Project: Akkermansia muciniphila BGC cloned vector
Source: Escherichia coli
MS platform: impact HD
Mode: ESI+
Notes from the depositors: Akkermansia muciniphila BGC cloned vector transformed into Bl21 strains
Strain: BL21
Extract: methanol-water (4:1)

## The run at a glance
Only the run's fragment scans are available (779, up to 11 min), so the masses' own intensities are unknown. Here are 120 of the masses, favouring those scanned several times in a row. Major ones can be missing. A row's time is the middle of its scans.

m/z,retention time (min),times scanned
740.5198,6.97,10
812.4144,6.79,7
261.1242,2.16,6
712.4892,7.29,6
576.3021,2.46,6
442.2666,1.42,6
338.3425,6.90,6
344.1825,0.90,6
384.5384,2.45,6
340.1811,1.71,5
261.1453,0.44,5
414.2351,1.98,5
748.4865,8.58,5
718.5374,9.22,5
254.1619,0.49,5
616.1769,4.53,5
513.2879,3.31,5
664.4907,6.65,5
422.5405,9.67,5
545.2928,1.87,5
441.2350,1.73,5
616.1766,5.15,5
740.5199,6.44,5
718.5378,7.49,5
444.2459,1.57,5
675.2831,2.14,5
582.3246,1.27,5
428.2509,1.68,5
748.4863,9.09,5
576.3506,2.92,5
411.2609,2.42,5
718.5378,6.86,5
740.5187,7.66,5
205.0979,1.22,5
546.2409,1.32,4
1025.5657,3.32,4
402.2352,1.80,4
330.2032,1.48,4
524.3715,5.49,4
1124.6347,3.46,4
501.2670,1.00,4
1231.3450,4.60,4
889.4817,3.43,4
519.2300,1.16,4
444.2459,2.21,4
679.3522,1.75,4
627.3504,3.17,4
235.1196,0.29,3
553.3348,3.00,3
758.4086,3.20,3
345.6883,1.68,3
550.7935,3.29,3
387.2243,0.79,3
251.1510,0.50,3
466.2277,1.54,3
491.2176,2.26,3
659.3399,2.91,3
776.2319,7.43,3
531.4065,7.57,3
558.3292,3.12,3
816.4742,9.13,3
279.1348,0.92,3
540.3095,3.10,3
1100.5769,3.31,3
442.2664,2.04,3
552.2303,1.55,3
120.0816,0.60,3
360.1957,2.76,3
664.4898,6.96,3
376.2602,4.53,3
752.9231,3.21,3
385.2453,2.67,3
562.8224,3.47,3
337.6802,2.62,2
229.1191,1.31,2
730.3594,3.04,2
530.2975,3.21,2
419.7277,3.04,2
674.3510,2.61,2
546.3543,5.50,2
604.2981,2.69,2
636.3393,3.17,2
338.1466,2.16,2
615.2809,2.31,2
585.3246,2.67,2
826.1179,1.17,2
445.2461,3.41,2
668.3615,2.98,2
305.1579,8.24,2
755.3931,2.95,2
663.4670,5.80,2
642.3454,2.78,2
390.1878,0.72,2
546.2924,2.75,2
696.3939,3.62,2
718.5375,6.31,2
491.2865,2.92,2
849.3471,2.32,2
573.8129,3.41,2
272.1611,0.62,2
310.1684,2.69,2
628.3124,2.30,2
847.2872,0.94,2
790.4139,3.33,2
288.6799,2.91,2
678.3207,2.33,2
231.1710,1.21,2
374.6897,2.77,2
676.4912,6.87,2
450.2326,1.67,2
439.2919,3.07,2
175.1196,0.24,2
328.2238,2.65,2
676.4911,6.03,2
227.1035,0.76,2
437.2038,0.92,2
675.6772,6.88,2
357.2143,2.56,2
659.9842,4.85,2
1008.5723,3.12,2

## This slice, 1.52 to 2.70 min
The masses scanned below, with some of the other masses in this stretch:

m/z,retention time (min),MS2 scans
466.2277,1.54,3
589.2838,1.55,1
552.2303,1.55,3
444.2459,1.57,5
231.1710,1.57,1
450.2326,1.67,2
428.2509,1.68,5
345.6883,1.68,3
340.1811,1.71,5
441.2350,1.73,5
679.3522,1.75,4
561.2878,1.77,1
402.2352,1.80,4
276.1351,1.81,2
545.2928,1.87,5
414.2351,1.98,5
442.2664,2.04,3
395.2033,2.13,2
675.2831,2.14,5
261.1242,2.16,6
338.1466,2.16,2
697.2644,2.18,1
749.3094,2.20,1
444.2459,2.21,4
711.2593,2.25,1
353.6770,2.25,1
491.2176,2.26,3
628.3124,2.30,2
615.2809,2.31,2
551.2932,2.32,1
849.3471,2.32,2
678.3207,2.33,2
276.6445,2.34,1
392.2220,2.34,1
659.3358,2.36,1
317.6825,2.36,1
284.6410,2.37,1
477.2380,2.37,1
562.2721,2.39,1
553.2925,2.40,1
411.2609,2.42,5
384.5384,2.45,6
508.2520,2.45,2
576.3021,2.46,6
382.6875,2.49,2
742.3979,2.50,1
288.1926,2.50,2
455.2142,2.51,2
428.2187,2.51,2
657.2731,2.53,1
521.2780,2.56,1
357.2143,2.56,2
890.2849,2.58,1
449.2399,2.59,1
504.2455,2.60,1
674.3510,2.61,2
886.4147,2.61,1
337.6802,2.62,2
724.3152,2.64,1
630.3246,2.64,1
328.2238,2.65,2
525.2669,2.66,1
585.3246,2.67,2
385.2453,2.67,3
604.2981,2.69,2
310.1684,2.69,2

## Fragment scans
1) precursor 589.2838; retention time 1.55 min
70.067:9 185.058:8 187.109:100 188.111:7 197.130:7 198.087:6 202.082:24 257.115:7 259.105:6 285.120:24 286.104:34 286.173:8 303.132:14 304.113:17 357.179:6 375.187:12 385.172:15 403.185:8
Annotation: Fragments: 286.104 C11H16N3O6+, 187.109 C8H15N2O3+. Ion formula probably C24H41N6O11+. (p = 0.55)

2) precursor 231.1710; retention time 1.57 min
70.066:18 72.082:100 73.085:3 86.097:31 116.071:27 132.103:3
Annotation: Assigned ions: 116.071 C5H10NO2+, 86.097 C5H12N+, 70.066 C4H8N+. Likely formula C11H22N2O3 ([M+H]+, ion C11H23N2O3+). Much of the strong signal is not assigned to this ion.

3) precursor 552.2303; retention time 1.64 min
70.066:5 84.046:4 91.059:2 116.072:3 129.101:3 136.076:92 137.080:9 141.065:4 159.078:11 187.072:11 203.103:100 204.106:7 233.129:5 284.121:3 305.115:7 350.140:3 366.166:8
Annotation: Peaks explained: 305.115 C15H17N2O5+, 203.103 C8H15N2O4+, 187.072 C7H11N2O4+, 159.078 C6H11N2O3+, 136.076 C8H10NO+, 70.066 C4H8N+. Tentatively CC(NC(=O)C(N)CC(=O)O)C(=O)NC(Cc1ccc(O)cc1)C(=O)N1CCCC1C(=O)NC(CO)C(=O)O or a related isomer (C24H33N5O10, [M+H]+). (p = 0.51). Likely class: Polypeptides.
Candidates for C24H33N5O10 [M+H]+, with the chance of each:
CC(NC(=O)C(N)CC(=O)O)C(=O)NC(Cc1ccc(O)cc1)C(=O)N1CCCC1C(=O)NC(CO)C(=O)O 24%
NCC(=O)NC(CCC(=O)O)C(=O)NC(Cc1ccc(O)cc1)C(=O)N1CCCC1C(=O)NC(CO)C(=O)O (in silico) 3%
not listed 73%

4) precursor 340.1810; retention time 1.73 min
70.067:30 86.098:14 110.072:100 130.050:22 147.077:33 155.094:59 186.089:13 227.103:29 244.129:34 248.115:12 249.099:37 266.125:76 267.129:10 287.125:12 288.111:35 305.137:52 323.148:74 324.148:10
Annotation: Fragments with one fitting formula: 155.094 C6H11N4O+, 130.050 C5H8NO3+, 110.072 C5H8N3+.

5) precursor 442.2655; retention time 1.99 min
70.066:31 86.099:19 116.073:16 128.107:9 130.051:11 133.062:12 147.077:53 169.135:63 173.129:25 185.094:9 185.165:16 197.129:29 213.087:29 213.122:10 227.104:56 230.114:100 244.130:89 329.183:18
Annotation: Fragments with one fitting formula: 173.129 C8H17N2O2+, 147.077 C5H11N2O3+, 130.051 C5H8NO3+, 70.066 C4H8N+.

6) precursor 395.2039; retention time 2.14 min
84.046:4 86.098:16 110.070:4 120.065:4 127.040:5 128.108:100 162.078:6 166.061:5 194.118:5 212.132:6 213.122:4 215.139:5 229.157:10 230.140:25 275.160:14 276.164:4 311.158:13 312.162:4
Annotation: Fragments with one fitting formula: 166.061 C7H8N3O2+, 128.108 C7H14NO+.

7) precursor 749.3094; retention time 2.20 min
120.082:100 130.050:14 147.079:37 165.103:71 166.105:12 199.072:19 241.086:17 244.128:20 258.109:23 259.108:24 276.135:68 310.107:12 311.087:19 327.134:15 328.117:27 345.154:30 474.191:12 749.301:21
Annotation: Fragment formulas: 345.154 C12H21N6O6+, 199.072 C8H11N2O4+, 165.103 C9H13N2O+, 120.082 C8H10N+. Likely formula C32H44N8O13 ([M+H]+, ion C32H45N8O13+). (p = 0.85).
Candidates, with the chance of each:
C=C(NC(=O)C(CCC(N)=O)NC(=O)C(N)Cc1ccccc1)C(=O)NC(CCC(=O)O)C(=O)NC(CCC(=O)O)C(=O)NC(CCC(N)=O)C(=O)O as [M+H]+ (in silico) 16%
NC(=O)CCC(NC(=O)C(CCC(=O)O)NC(=O)C(CCC(=O)O)NC(=O)C(CO)NC(=O)C(CCC(N)=O)NC(=O)C(N)Cc1ccccc1)C(=O)O as [M+H-H2O]+ 10%
not listed 74%

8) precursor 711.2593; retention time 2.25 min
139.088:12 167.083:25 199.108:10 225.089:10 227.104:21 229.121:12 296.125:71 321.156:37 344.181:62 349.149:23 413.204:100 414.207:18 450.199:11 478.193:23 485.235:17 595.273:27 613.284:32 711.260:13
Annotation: Mass differences fit H3PO4 to 613.284. Fragments with one fitting formula: 167.083 C8H11N2O2+, 139.088 C7H11N2O+.

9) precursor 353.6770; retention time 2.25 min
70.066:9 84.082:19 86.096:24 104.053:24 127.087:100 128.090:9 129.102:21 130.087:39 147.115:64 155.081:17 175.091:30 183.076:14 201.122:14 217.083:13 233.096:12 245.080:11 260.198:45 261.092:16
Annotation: Fragments with one fitting formula: 86.096 C5H12N+, 84.082 C5H10N+, 70.066 C4H8N+.

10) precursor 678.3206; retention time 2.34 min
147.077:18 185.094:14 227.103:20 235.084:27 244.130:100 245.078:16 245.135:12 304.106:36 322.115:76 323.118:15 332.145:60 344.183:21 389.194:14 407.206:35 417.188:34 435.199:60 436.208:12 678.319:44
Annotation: Peaks explained: 245.078 C9H13N2O6+, 244.130 C10H18N3O4+, 235.084 C10H11N4O3+, 185.094 C8H13N2O3+, 147.077 C5H11N2O3+. Ion formula probably C29H44N9O10+. (p = 0.61)

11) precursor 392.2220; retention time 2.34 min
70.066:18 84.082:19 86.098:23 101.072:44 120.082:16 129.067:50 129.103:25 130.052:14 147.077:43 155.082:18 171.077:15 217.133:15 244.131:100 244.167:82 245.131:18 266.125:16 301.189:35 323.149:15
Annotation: Fragments with one fitting formula: 155.082 C7H11N2O2+, 147.077 C5H11N2O3+, 129.103 C6H13N2O+, 129.067 C5H9N2O2+, 101.072 C4H9N2O+. Formula candidates: C17H34N3O5S+, score 0.37.

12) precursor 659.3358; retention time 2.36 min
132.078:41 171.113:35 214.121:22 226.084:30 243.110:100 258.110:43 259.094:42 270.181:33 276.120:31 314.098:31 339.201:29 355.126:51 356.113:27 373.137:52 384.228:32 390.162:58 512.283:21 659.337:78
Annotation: Fragments: 373.137 C14H21N4O8+, 132.078 C4H10N3O2+. Likely formula C27H46N8O11 ([M+H]+, ion C27H47N8O11+). (p = 0.87).
Candidates for C27H46N8O11 [M+H]+, with the chance of each:
CCC(C)C(N)C(=O)NCC(=O)NC(C(=O)NC(CC(N)=O)C(=O)NC(CCC(N)=O)C(=O)NC(CCC(=O)O)C(=O)O)C(C)C (in silico) 16%
not listed 84%

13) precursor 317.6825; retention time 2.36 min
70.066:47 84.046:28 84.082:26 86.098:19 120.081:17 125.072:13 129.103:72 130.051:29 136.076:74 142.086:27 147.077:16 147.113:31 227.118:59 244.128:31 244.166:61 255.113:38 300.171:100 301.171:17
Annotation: Unassigned.

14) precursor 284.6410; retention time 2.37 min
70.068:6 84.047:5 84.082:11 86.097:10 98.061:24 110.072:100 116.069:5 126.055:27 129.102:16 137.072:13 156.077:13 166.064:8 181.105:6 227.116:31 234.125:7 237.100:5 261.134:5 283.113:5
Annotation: Fragments with one fitting formula: 84.082 C5H10N+.

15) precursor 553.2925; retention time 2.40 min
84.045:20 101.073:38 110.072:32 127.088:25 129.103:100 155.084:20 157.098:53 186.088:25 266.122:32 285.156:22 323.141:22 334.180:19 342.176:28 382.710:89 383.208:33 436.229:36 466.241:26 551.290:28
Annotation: Ion formula probably C24H39N8O7+. The selected precursor is its M+2 isotope peak. (p = 0.63)

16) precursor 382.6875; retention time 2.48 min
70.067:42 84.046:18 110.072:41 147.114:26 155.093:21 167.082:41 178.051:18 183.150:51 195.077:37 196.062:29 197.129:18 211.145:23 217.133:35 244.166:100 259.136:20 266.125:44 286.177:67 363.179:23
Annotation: Fragments with one fitting formula: 155.093 C6H11N4O+, 147.114 C6H15N2O2+.

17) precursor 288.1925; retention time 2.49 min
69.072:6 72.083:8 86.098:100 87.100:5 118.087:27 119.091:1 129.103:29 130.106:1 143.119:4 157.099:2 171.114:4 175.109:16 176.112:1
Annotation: Likely formula C13H25N3O4 ([M+H]+, ion C13H26N3O4+). A better scan would help confirm this. (p = 0.92).
Candidates for C13H25N3O4 [M+H]+, with the chance of each:
Ile-Gly-Val, CCC(C)C(N)C(=O)NCC(=O)NC(C(=O)O)C(C)C 13%
not listed 87%

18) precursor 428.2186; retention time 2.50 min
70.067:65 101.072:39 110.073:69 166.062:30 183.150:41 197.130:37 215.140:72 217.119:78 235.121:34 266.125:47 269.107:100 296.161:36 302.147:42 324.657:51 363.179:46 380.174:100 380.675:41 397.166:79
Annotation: Fragments with one fitting formula: 101.072 C4H9N2O+. Formula candidates: C23H30N3O5+, score 0.24.

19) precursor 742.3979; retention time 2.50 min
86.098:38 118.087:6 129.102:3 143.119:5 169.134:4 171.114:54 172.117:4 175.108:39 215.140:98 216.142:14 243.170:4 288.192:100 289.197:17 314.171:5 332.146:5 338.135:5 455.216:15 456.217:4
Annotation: Fragments with one fitting formula: 171.114 C8H15N2O2+, 118.087 C5H12NO2+.

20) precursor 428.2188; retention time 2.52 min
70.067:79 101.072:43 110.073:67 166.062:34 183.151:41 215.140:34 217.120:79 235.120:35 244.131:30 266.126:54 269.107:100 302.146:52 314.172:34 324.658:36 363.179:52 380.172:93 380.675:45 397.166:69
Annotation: Fragments with one fitting formula: 101.072 C4H9N2O+.

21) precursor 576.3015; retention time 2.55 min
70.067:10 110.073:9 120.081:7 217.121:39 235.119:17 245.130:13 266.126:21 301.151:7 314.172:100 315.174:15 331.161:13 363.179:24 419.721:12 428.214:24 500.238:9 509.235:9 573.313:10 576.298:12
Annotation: Ion formula probably C23H42N7O10+. This spectrum alone may not be enough to confirm it. (p = 0.74)

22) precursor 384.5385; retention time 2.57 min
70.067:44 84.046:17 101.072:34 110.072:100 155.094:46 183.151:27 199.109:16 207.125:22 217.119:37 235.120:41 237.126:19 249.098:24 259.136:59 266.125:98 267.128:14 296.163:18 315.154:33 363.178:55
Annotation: Fragments with one fitting formula: 155.094 C6H11N4O+, 101.072 C4H9N2O+, 84.046 C4H6NO+.

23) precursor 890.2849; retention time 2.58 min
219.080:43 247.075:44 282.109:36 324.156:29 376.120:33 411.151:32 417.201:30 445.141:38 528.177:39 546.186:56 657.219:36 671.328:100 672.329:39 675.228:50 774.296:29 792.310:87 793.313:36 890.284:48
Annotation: Mass differences fit H3PO4 to 792.310.

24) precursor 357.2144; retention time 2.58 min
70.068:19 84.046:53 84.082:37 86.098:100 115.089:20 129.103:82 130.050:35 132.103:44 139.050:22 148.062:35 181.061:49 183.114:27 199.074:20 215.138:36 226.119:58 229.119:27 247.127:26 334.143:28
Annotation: Assigned product ions: 226.119 C10H16N3O3+, 132.103 C6H14NO2+, 130.050 C5H8NO3+, 129.103 C6H13N2O+, 86.098 C5H12N+, 84.082 C5H10N+. Ion formula probably C16H29N4O5+. (p = 0.79).
Candidates, with the chance of each:
Lys-Asp-Ile, CCC(C)C(NC(=O)C(CC(=O)O)NC(=O)C(N)CCCCN)C(=O)O as [M+H-H2O]+ 7%
CCC(C)C(NC(=O)C(N)CCC(=O)O)C(=O)N1CCCC1C(N)=O as [M+H]+ (in silico) 4%
CCC(C)C(NC(=O)CCC(N)C(=O)O)C(=O)N1CCCC1C(N)=O as [M+H]+ (in silico) 3%
not listed 86%

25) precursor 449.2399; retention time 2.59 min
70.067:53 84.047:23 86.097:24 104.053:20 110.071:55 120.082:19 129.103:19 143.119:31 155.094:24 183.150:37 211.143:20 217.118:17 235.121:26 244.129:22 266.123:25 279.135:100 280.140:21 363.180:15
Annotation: Likely formula C22H32N4O6 ([M+H]+, ion C22H33N4O6+). A better scan would help confirm this. (p = 0.73)

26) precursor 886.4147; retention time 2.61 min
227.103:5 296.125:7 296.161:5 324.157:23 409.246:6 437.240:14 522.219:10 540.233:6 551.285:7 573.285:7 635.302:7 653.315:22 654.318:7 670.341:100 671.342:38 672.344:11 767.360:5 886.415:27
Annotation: Assigned ions: 767.360 C33H51N8O13+, 296.125 C13H18N3O5+, 227.103 C10H15N2O4+. Likely formula C37H59N9O16 ([M+H]+, ion C37H60N9O16+). (p = 0.80)

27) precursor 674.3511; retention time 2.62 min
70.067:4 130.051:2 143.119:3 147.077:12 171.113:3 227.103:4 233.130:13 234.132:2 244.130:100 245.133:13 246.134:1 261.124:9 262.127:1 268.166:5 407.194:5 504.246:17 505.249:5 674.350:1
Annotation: Fragment formulas: 504.246 C19H34N7O9+, 244.130 C10H18N3O4+, 233.130 C13H17N2O2+, 147.077 C5H11N2O3+. Tentatively CC(N)C(=O)NC(C(=O)N1CCCC1C(=O)NC(Cc1ccc(O)cc1)C(=O)N1CCCC1C(=O)NC(CCC(N)=O)C(=O)O)C(C)C or a related isomer (C32H47N7O9, [M+H]+). (p = 0.51)

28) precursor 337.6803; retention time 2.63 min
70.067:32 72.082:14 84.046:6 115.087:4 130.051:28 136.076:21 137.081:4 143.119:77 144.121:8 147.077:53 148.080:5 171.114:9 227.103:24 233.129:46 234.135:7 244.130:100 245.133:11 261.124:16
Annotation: Fragments with one fitting formula: 136.076 C8H10NO+, 130.051 C5H8NO3+.

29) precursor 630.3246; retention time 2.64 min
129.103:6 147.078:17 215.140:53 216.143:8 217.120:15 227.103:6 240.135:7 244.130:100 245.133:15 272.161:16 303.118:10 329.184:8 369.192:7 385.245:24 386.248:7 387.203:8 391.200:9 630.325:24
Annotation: Assigned ions: 303.118 C24H15+, 272.161 C12H22N3O4+, 244.130 C10H18N3O4+, 217.120 C9H17N2O4+, 215.140 C10H19N2O3+, 147.078 C5H11N2O3+. Likely formula C30H43N7O8 ([M+H]+, ion C30H44N7O8+). (p = 0.89).
Candidates for C30H43N7O8 [M+H]+, with the chance of each:
NCCCCC(NC(=O)C1CCC(=O)N1)C(=O)NC(Cc1ccccc1)C(=O)N1CCCC1C(=O)NC(CCC(N)=O)C(=O)O (in silico) 20%
not listed 80%

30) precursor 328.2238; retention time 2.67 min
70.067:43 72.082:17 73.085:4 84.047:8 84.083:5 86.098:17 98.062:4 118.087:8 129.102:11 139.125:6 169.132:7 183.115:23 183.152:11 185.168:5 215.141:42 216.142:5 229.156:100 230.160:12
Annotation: Likely formula C16H29N3O4 ([M+H]+, ion C16H30N3O4+). A better scan would help confirm this. (p = 0.93).
Candidates for C16H29N3O4 [M+H]+, with the chance of each:
Diprotin B, CC(C)CC(NC(=O)C1CCCN1C(=O)C(N)C(C)C)C(=O)O 16%
CCC(C)C(NC(=O)C1CCCN1C(=O)C(N)C(C)C)C(=O)O 11%
not listed 73%

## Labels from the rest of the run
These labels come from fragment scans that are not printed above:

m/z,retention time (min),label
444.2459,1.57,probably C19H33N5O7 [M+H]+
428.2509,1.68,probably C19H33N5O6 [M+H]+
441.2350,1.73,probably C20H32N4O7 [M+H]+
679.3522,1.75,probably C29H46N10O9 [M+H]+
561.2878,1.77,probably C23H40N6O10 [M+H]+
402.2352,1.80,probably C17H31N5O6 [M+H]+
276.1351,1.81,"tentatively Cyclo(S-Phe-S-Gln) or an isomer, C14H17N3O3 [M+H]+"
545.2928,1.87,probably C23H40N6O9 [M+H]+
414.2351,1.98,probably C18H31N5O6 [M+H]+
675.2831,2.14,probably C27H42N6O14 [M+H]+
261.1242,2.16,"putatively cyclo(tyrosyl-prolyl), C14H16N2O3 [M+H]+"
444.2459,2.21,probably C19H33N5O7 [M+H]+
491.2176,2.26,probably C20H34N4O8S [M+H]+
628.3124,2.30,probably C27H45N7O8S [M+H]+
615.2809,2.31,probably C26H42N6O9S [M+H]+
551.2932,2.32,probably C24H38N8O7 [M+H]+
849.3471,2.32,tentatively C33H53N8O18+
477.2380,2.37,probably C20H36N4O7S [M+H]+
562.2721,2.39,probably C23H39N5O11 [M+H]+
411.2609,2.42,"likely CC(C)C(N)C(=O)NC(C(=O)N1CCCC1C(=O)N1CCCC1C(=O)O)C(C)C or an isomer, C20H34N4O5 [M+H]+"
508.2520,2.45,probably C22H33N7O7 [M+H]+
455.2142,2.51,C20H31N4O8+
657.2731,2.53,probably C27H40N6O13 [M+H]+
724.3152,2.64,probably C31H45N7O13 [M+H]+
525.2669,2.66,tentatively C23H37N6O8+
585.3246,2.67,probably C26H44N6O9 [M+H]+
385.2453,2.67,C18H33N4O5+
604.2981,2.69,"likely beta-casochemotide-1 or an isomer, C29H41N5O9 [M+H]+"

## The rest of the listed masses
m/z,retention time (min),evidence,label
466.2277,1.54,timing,probably [M+Na]+ of the molecule that gives 444.2459 (C19H33N5O7)
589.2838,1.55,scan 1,tentatively C24H41N6O11+
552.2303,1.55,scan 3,"tentatively CC(NC(=O)C(N)CC(=O)O)C(=O)NC(Cc1ccc(O)cc1)C(=O)N1CCCC1C(=O)NC(CO)C(=O)O or an isomer, C24H33N5O10 [M+H]+"
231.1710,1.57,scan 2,probably C11H22N2O3 [M+H]+ (the spectrum may be mixed)
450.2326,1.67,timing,probably [M+Na]+ of the molecule that gives 428.2509 (C19H33N5O6)
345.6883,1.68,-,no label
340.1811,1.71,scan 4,no label
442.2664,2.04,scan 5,no label
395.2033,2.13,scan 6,no label
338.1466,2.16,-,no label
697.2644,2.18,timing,probably [M+Na]+ of the molecule that gives 675.2831 (C27H42N6O14)
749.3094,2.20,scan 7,probably C32H44N8O13 [M+H]+
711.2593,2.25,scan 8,no label
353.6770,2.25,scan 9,no label
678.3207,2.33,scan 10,tentatively C29H44N9O10+
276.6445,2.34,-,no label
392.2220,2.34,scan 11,no label
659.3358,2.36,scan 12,probably C27H46N8O11 [M+H]+
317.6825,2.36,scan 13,no label
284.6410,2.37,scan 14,no label
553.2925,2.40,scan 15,perhaps an isotope peak of C24H39N8O7+
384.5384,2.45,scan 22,no label
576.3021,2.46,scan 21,tentatively C23H42N7O10+
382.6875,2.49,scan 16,no label
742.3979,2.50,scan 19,no label
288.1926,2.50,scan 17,probably C13H25N3O4 [M+H]+
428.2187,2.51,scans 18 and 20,no label
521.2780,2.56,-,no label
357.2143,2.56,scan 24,tentatively C16H29N4O5+
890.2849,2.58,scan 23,no label
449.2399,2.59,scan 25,probably C22H32N4O6 [M+H]+
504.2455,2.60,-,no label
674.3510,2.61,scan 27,"tentatively CC(N)C(=O)NC(C(=O)N1CCCC1C(=O)NC(Cc1ccc(O)cc1)C(=O)N1CCCC1C(=O)NC(CCC(N)=O)C(=O)O)C(C)C or an isomer, C32H47N7O9 [M+H]+"
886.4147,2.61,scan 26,probably C37H59N9O16 [M+H]+
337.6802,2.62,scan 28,no label
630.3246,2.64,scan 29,probably C30H43N7O8 [M+H]+
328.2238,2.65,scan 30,probably C16H29N3O4 [M+H]+
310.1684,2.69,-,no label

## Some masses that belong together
- At 1.57 min, 2 masses probably come from one molecule, C19H33N5O7: 444.2459 [M+H]+ and 466.2277 [M+Na]+.
- At 1.68 min, 2 masses probably come from one molecule, C19H33N5O6: 428.2509 [M+H]+ and 450.2326 [M+Na]+.
- At 2.14 min, 2 masses probably come from one molecule, C27H42N6O14: 675.2831 [M+H]+ and 697.2644 [M+Na]+.